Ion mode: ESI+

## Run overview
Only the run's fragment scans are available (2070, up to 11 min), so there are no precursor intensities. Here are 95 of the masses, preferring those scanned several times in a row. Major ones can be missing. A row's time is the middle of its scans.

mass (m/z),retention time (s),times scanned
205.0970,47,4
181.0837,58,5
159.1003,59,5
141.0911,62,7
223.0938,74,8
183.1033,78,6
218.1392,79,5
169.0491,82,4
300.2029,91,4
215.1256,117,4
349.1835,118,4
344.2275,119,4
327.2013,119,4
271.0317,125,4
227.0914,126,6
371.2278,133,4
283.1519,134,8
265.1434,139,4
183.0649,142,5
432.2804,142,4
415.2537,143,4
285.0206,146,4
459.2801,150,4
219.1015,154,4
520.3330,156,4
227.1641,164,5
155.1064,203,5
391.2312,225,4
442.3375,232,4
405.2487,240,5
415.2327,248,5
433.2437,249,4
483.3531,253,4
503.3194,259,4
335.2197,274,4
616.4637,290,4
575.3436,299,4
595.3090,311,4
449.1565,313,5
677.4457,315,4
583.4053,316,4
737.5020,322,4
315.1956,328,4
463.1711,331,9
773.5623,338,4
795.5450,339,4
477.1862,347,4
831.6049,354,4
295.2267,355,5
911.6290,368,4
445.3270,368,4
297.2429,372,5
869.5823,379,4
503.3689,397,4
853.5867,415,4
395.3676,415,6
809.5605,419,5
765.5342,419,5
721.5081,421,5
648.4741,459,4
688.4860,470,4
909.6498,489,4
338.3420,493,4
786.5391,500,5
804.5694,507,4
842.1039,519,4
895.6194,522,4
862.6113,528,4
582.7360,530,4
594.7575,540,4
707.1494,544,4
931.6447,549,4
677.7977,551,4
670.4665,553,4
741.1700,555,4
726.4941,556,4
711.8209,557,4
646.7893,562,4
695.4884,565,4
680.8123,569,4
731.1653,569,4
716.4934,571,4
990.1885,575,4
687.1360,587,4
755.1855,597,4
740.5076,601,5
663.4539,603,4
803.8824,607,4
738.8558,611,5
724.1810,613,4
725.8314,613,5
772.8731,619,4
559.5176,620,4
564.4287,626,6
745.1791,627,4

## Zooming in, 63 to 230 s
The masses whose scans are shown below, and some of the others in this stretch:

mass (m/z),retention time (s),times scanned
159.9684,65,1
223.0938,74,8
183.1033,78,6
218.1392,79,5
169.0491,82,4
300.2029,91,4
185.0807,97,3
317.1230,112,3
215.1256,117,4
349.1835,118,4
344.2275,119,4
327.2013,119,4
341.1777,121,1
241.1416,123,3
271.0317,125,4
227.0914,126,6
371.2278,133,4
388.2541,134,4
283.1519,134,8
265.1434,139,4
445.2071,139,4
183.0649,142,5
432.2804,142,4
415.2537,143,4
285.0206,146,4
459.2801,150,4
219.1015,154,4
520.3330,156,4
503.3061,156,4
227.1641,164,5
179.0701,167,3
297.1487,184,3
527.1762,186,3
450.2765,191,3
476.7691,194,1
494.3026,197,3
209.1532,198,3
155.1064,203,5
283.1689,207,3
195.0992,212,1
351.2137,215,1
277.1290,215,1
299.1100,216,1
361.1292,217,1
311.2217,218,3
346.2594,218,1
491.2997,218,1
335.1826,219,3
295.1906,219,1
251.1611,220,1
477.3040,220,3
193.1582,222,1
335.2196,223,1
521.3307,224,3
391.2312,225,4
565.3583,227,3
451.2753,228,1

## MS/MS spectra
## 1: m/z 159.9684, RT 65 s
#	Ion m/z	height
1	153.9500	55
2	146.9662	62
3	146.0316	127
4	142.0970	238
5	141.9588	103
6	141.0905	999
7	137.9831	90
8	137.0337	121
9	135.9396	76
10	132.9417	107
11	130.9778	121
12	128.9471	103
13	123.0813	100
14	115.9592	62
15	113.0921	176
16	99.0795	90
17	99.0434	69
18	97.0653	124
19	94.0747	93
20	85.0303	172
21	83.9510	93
Unassigned.

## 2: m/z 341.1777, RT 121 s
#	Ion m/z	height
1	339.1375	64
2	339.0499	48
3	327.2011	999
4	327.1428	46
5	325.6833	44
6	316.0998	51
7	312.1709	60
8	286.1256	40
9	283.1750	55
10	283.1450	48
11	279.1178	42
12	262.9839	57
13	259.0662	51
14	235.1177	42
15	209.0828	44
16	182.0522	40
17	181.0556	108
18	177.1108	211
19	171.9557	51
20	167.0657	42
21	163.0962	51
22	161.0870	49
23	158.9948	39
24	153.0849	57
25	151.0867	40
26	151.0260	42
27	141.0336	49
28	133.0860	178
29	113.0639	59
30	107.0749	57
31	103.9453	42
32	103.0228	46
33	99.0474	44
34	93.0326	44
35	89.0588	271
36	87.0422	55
By mass alone: 133.0860 C6H13O3+, 89.0588 C4H9O2+.

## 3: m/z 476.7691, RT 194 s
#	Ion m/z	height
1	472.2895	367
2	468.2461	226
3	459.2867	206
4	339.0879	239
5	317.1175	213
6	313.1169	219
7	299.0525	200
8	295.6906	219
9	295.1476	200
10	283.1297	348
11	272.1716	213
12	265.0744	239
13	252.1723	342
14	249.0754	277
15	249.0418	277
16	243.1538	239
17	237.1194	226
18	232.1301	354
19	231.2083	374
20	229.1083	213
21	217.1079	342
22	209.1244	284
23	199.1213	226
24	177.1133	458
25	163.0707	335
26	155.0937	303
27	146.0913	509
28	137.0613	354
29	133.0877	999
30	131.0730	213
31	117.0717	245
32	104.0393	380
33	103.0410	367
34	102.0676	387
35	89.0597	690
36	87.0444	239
By mass alone: 146.0913 C5H12N3O2+, 89.0597 C4H9O2+, 87.0444 C4H7O2+.

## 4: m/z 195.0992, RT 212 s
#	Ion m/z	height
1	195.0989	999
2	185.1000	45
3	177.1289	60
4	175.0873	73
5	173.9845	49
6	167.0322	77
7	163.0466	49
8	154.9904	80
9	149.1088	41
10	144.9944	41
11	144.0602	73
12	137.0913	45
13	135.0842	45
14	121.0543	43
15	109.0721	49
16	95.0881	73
Tentative composition C9H16NaO3+. This scan alone may not settle the call.

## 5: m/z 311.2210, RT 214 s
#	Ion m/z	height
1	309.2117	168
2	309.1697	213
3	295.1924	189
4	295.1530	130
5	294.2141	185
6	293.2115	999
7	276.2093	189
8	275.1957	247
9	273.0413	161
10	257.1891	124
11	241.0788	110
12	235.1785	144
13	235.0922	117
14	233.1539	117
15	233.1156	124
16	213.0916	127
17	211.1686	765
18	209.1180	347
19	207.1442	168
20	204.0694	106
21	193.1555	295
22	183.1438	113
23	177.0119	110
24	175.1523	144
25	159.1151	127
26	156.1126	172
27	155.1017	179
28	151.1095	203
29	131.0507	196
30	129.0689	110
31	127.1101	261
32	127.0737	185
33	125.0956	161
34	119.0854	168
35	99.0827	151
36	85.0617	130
Tentative composition C18H31O4+. Some main peaks are unassigned, so the spectrum may be mixed.

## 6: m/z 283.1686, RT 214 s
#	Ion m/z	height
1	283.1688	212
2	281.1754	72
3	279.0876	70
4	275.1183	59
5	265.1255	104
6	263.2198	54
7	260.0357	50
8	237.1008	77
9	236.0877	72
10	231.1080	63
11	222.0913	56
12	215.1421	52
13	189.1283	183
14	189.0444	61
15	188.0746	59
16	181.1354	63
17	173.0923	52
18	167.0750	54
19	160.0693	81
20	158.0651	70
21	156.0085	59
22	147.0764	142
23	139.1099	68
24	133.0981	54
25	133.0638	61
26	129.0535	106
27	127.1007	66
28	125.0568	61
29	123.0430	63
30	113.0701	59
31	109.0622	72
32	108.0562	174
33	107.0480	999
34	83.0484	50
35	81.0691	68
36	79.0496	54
Tentative composition C19H23O2+. (p = 0.90).
Peak assignments:
m/z 81.0691 C6H9+
m/z 83.0484 C5H7O+
m/z 107.0480 C7H7O+
m/z 108.0562 C7H8O+•
m/z 123.0430 C7H7O2+
m/z 133.0638 C9H9O+
m/z 215.1421 C15H19O+ (loss of C4H4O)
m/z 283.1688 precursor

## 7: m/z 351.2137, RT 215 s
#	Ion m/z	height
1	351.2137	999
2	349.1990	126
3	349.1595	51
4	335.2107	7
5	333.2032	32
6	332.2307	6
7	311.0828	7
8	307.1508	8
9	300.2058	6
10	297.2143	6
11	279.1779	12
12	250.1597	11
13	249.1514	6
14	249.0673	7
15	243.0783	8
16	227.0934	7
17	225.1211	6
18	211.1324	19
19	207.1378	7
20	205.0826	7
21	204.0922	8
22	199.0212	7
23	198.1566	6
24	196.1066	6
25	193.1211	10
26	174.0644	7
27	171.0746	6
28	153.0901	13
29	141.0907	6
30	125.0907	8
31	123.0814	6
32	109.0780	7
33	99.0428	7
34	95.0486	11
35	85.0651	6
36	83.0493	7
Tentative composition C18H32NaO5+. This scan alone may not settle the call.

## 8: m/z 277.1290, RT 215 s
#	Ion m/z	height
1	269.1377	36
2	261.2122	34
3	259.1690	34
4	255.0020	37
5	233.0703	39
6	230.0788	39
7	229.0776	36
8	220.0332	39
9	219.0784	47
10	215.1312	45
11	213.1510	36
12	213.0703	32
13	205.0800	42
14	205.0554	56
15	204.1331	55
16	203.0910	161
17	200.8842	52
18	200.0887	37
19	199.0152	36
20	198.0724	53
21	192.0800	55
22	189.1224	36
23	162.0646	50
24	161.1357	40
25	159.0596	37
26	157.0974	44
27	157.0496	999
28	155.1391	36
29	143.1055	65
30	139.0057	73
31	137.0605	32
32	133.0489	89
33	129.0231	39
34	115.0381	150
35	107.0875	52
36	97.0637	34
[M+H]+ of C12H20O7; best candidate, uncertain: Triethyl citrate, CCOC(=O)CC(O)(CC(=O)OCC)C(=O)OCC. (p = 0.58). Class: Carboxylic acids and derivatives.
Chance of each structure for C12H20O7 [M+H]+:
Triethyl citrate, CCOC(=O)CC(O)(CC(=O)OCC)C(=O)OCC, p=0.58
something else, p=0.42
Peak assignments:
m/z 115.0381 C5H7O3+
m/z 133.0489 C5H9O4+
m/z 143.1055 C8H15O2+
m/z 157.0496 C7H9O4+
m/z 203.0910 C9H15O5+ (loss of C3H6O2)

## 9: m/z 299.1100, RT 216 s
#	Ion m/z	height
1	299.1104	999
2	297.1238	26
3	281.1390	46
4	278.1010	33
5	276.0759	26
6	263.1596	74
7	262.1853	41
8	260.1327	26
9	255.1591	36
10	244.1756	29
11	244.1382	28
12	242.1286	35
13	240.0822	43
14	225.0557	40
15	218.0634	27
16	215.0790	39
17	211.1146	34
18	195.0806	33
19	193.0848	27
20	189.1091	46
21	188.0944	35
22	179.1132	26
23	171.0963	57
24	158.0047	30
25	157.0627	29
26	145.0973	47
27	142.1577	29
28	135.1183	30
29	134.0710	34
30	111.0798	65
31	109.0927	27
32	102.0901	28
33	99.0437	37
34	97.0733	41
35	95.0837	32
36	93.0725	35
Appears at about the same time as scan 8, and the two masses fit one molecule, C12H20O7, as [M+H]+ there and [M+Na]+ here. That would make the ion C12H20NaO7+.

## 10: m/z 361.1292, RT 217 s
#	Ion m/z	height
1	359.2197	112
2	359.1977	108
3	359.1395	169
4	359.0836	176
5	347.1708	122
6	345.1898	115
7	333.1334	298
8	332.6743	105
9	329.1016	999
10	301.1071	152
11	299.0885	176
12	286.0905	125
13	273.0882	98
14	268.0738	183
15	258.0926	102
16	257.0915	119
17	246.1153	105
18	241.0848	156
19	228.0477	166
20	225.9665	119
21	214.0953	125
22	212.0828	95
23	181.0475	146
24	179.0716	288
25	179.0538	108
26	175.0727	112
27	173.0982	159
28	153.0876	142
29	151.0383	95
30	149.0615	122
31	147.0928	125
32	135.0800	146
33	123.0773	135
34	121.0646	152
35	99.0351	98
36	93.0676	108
Tentative composition C19H21O7+. This scan alone may not settle the call.

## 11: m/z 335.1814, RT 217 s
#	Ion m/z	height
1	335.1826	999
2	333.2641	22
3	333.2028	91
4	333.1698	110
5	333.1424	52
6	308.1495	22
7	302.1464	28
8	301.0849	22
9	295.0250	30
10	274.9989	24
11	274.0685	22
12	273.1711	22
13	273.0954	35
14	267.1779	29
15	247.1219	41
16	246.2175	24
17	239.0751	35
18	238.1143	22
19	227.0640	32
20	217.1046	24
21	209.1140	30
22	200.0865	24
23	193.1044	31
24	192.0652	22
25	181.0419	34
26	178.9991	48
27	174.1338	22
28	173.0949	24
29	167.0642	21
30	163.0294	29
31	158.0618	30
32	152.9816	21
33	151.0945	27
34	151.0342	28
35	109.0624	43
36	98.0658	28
Tentative composition C17H28NaO5+. This scan alone may not settle the call.

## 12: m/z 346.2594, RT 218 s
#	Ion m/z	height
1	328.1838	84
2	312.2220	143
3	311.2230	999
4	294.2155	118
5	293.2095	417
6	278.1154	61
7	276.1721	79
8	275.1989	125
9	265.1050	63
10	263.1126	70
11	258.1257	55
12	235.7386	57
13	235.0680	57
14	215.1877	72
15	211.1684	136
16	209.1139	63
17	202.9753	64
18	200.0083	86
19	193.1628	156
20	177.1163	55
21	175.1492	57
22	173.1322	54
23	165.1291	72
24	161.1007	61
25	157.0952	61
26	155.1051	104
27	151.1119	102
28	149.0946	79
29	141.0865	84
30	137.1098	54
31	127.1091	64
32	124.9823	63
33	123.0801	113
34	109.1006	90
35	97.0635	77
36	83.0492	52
Ion formula C18H36NO5+; adduct and structure open. This scan alone may not settle the call.

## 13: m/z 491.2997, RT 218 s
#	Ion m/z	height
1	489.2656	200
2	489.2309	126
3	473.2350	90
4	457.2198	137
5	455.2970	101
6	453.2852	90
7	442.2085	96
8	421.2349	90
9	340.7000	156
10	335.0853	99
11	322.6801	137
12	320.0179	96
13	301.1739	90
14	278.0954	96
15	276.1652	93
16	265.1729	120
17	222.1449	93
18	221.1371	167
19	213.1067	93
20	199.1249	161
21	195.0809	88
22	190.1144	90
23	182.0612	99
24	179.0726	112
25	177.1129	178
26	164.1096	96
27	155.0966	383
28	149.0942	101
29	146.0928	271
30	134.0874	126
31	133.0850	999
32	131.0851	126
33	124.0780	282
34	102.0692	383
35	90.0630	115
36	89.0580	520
Tentative composition C28H43O7+. Some main peaks are unassigned, so the spectrum may be mixed.

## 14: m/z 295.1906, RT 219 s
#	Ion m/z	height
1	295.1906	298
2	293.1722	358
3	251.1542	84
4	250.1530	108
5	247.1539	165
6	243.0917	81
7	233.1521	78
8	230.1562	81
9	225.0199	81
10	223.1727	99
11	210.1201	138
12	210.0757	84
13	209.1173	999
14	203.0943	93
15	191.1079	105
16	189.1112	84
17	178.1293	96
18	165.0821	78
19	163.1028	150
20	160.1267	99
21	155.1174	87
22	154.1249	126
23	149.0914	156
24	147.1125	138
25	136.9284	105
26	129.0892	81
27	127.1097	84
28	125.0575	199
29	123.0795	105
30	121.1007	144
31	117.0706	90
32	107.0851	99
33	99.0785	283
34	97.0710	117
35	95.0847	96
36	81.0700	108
Ion formula C17H27O4+; adduct and structure open.

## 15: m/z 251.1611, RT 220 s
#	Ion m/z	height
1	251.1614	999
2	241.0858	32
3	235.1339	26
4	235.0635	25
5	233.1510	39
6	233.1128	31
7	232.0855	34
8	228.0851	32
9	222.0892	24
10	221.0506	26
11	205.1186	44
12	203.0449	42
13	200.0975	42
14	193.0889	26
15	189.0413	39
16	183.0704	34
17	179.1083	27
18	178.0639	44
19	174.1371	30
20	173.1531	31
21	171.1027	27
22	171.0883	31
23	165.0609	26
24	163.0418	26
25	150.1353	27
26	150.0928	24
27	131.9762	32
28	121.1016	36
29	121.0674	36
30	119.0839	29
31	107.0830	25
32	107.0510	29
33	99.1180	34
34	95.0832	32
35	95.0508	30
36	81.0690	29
Tentative composition C13H24NaO3+. This scan alone may not settle the call.

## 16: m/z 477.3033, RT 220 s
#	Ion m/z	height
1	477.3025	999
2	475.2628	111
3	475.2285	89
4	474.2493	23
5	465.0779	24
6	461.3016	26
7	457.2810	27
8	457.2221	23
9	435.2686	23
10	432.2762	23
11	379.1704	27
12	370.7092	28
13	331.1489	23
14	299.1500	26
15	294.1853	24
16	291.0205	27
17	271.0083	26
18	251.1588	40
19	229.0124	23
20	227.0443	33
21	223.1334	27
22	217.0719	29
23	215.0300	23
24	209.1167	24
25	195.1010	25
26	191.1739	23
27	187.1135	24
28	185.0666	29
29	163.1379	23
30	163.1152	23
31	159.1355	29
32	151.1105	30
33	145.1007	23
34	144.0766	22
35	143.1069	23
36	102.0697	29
By mass alone: 145.1007 C11H13+, 143.1069 C8H15O2+.

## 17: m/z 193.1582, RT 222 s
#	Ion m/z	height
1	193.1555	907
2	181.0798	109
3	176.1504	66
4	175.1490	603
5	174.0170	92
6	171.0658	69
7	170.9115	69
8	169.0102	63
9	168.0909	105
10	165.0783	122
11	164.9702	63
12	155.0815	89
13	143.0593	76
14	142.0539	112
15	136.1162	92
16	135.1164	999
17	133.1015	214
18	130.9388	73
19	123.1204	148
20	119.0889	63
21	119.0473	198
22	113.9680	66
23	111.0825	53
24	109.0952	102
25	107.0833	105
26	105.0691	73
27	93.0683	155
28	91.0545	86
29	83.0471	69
By mass alone: 135.1164 C10H15+, 133.1015 C10H13+, 105.0691 C8H9+, 91.0545 C7H7+.

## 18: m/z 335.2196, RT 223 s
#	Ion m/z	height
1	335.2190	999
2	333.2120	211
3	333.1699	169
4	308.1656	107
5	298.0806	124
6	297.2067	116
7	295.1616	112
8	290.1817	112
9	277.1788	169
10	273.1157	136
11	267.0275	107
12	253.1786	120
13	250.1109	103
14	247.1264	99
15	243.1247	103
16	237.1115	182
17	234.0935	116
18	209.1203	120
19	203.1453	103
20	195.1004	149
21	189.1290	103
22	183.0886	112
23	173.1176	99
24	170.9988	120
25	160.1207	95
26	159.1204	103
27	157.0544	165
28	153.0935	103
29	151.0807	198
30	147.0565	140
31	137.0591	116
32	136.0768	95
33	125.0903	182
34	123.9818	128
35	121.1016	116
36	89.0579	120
Tentative composition C18H32NaO4+. This scan alone may not settle the call.

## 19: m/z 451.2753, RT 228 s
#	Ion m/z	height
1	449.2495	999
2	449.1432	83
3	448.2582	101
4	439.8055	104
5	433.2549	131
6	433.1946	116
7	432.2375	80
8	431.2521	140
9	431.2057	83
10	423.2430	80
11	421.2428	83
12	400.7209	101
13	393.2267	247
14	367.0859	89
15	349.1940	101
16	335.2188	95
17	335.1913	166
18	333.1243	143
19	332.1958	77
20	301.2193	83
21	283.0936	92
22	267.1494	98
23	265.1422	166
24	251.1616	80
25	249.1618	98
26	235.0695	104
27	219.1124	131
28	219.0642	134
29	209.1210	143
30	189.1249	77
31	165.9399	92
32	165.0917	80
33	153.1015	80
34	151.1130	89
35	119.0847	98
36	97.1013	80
By mass alone: 119.0847 C9H11+, 97.1013 C7H13+.

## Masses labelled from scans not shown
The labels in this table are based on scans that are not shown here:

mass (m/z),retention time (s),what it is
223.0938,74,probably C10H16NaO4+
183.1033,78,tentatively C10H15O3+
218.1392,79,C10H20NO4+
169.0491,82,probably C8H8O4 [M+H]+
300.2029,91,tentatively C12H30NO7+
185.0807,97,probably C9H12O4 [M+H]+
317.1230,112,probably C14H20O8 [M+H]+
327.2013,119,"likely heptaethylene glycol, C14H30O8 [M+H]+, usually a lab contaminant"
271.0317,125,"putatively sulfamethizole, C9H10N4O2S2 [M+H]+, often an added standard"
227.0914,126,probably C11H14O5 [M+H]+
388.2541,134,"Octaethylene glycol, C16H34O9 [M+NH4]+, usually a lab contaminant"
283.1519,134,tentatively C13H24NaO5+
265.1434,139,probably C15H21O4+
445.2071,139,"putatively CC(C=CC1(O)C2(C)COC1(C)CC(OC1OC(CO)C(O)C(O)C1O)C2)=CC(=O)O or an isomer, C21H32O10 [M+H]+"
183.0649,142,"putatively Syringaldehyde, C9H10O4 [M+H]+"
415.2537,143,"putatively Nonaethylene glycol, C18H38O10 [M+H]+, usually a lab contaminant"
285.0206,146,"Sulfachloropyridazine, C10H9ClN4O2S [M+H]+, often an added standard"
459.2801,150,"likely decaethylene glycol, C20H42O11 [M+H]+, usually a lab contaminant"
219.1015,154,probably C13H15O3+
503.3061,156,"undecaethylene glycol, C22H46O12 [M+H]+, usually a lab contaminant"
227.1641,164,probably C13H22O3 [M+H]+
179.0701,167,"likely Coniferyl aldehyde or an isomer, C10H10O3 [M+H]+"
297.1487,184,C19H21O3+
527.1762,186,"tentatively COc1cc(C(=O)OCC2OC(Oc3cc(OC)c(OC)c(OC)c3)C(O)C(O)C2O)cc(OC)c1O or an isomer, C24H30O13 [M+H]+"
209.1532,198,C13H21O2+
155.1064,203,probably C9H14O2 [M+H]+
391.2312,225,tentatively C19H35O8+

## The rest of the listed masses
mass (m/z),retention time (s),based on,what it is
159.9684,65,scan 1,unassigned
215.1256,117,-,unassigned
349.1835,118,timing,"probably [M+Na]+ of the molecule that gives 327.2013 (likely heptaethylene glycol), usually a lab contaminant"
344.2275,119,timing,"probably [M+NH4]+ of the molecule that gives 327.2013 (likely heptaethylene glycol), usually a lab contaminant"
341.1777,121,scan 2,unassigned
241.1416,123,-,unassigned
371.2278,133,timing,"probably [M+H]+ of the molecule that gives 388.2541 (Octaethylene glycol), usually a lab contaminant"
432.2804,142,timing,"probably [M+NH4]+ of the molecule that gives 415.2537 (putatively Nonaethylene glycol), usually a lab contaminant"
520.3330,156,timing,"probably [M+NH4]+ of the molecule that gives 503.3061 (undecaethylene glycol), usually a lab contaminant"
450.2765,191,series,"probably an ethoxylated polymer, one of a series with steps of C2H4O"
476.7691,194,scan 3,unassigned
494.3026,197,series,"probably an ethoxylated polymer, one of a series with steps of C2H4O"
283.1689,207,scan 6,tentatively C19H23O2+
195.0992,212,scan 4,tentatively C9H16NaO3+
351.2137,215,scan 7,tentatively C18H32NaO5+
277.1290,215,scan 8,"tentatively Triethyl citrate, C12H20O7 [M+H]+, usually a lab contaminant"
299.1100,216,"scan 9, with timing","probably [M+Na]+ of the molecule that gives 277.1290 (tentatively Triethyl citrate), usually a lab contaminant"
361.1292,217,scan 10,tentatively C19H21O7+
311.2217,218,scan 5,tentatively C18H31O4+ (the spectrum may be mixed)
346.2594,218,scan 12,probably C18H36NO5+
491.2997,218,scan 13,tentatively C28H43O7+ (the spectrum may be mixed)
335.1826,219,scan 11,tentatively C17H28NaO5+
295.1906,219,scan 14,probably C17H27O4+
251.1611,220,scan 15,tentatively C13H24NaO3+
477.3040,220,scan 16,unassigned
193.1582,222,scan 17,unassigned
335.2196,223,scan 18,tentatively C18H32NaO4+
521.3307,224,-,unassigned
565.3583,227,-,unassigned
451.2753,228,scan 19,unassigned

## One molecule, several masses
- At 119 s, 3 masses probably come from one molecule, likely heptaethylene glycol (C14H30O8), usually a lab contaminant: 327.2013 [M+H]+, 349.1835 [M+Na]+ and 344.2275 [M+NH4]+.
- At 134 s, 2 masses probably come from one molecule, Octaethylene glycol (C16H34O9), usually a lab contaminant: 388.2541 [M+NH4]+ and 371.2278 [M+H]+.
- At 143 s, 2 masses probably come from one molecule, putatively Nonaethylene glycol (C18H38O10), usually a lab contaminant: 415.2537 [M+H]+ and 432.2804 [M+NH4]+.
- At 156 s, 2 masses probably come from one molecule, undecaethylene glycol (C22H46O12), usually a lab contaminant: 503.3061 [M+H]+ and 520.3330 [M+NH4]+.
- At 215 s, 2 masses probably come from one molecule, tentatively Triethyl citrate (C12H20O7), usually a lab contaminant: 277.1290 [M+H]+ and 299.1100 [M+Na]+.